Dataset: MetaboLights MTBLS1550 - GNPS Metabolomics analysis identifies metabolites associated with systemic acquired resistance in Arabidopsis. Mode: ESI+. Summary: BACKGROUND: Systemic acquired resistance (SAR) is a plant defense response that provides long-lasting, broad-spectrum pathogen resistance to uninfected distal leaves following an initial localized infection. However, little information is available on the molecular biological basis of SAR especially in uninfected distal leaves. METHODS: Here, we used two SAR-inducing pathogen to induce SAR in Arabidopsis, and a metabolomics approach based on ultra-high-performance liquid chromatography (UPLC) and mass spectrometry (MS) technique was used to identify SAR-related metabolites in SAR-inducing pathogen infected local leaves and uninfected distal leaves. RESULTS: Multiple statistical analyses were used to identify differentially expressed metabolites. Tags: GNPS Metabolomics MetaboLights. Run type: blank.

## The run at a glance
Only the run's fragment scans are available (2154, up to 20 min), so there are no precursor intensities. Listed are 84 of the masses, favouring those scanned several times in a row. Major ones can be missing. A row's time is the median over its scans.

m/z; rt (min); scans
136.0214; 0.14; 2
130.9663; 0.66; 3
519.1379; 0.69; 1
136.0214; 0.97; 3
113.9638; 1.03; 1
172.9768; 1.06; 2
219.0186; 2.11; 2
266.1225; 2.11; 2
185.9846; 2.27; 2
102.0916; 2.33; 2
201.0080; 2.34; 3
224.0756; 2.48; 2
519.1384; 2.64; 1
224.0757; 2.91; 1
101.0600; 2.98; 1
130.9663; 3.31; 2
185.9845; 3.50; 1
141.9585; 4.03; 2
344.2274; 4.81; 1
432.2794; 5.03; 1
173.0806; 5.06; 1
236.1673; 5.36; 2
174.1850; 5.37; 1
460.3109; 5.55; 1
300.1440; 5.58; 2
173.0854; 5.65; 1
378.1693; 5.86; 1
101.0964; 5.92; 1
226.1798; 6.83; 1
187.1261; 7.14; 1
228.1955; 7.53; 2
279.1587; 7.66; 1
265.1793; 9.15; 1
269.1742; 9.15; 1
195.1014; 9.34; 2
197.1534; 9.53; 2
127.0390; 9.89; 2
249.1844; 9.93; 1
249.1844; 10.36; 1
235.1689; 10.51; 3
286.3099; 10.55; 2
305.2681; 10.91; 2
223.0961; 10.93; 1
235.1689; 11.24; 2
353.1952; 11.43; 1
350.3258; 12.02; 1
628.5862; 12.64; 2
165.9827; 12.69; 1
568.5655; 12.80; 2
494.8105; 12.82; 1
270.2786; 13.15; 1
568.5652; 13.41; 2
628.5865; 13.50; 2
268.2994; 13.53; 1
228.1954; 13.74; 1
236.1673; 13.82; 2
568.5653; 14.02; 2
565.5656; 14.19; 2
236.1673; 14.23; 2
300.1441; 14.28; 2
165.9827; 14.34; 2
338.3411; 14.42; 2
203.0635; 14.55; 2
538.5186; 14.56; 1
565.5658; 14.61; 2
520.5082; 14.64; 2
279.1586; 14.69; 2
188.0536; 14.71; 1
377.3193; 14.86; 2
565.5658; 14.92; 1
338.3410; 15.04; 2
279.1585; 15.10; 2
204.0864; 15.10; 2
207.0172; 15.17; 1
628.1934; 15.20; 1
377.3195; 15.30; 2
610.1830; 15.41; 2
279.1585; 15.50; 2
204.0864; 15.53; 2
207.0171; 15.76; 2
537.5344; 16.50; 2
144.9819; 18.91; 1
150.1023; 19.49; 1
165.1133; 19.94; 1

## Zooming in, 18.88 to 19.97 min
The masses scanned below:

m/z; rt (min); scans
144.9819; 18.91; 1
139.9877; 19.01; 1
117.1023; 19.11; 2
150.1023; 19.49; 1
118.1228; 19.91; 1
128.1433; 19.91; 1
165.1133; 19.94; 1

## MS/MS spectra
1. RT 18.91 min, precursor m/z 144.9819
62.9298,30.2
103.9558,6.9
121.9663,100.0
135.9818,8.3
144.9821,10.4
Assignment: Reads as inorganic or metal-containing ion.

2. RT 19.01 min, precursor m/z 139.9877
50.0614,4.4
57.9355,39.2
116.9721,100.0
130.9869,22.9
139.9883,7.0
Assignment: Reads as inorganic or metal-containing ion.

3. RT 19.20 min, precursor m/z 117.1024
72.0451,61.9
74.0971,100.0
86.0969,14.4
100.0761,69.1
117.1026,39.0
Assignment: [M+H]+ of C5H12N2O, probably 1,1-diethylurea, CCN(CC)C(N)=O. Class: Organic carbonic acids and derivatives.
Structure candidates for C5H12N2O [M+H]+, most likely first: 0.75 1,1-diethylurea, CCN(CC)C(N)=O | 0.25 other
Peak assignments: 72.0451 C3H6NO+ (C2H7N lost) | 74.0971 C4H12N+ (HNCO lost) | 100.0761 C5H10NO+ (NH3 lost) | 117.1026 precursor

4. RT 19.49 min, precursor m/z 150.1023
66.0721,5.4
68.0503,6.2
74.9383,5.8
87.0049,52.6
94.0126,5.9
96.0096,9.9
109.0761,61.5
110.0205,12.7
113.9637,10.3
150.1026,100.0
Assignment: Composition C8H12N3+; not identified further. This scan alone may not settle the call.

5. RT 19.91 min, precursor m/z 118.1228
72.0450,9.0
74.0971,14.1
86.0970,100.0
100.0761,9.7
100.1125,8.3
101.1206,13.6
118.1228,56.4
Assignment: Composition C6H16NO+; not identified further.
Structure candidates for C6H15NO [M+H]+, most likely first: 0.34 N,N-diethylethanamine oxide, CC[N+]([O-])(CC)CC | 0.66 other
Peak assignments: 74.0971 C4H12N+ (C2H4O lost) | 86.0970 C5H12N+ (CH4O lost) | 100.1125 C6H14N+ (H2O lost) | 118.1228 precursor

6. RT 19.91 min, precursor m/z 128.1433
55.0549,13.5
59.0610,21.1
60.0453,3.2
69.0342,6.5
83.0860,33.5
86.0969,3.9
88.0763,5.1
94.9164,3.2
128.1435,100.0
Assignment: C8H18N+; most likely C8H17N as [M+H]+. No structure assigned. Class: Organonitrogen compounds.
Structure candidates for C8H17N [M+H]+, most likely first: 0.19 N-Ethylcyclohexylamine, CCNC1CCCCC1 | 0.07 N,N-Dimethylcyclohexanamine, CN(C)C1CCCCC1 | 0.74 other
Peak assignments: 55.0549 C4H7+ (C4H11N lost) | 83.0860 C6H11+ (C2H7N lost) | 86.0969 C5H12N+ (C3H6 lost) | 128.1435 precursor

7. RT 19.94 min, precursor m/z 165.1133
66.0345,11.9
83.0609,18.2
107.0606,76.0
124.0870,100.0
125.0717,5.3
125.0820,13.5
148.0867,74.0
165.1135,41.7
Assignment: Composition C8H13N4+; not identified further.
Peak assignments: 66.0345 C4H4N+ (C4H9N3 lost) | 83.0609 C4H7N2+ (C4H6N2 lost) | 107.0606 C6H7N2+ (C2H6N2 lost) | 124.0870 C6H10N3+ (C2H3N lost) | 125.0820 C5H9N4+ (C3H4 lost) | 148.0867 C8H10N3+ (NH3 lost) | 165.1135 precursor

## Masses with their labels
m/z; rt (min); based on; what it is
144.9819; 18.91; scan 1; probably an inorganic or metal-containing ion
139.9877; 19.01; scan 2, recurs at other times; probably an inorganic or metal-containing ion (perhaps background, or a peak's tail)
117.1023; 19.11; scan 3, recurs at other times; likely 1,1-diethylurea, C5H12N2O [M+H]+, usually a lab contaminant (perhaps background, or a peak's tail)
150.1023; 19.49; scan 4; probably C8H12N3+
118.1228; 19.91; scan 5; C6H16NO+
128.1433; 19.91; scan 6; probably C8H17N [M+H]+
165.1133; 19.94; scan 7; C8H13N4+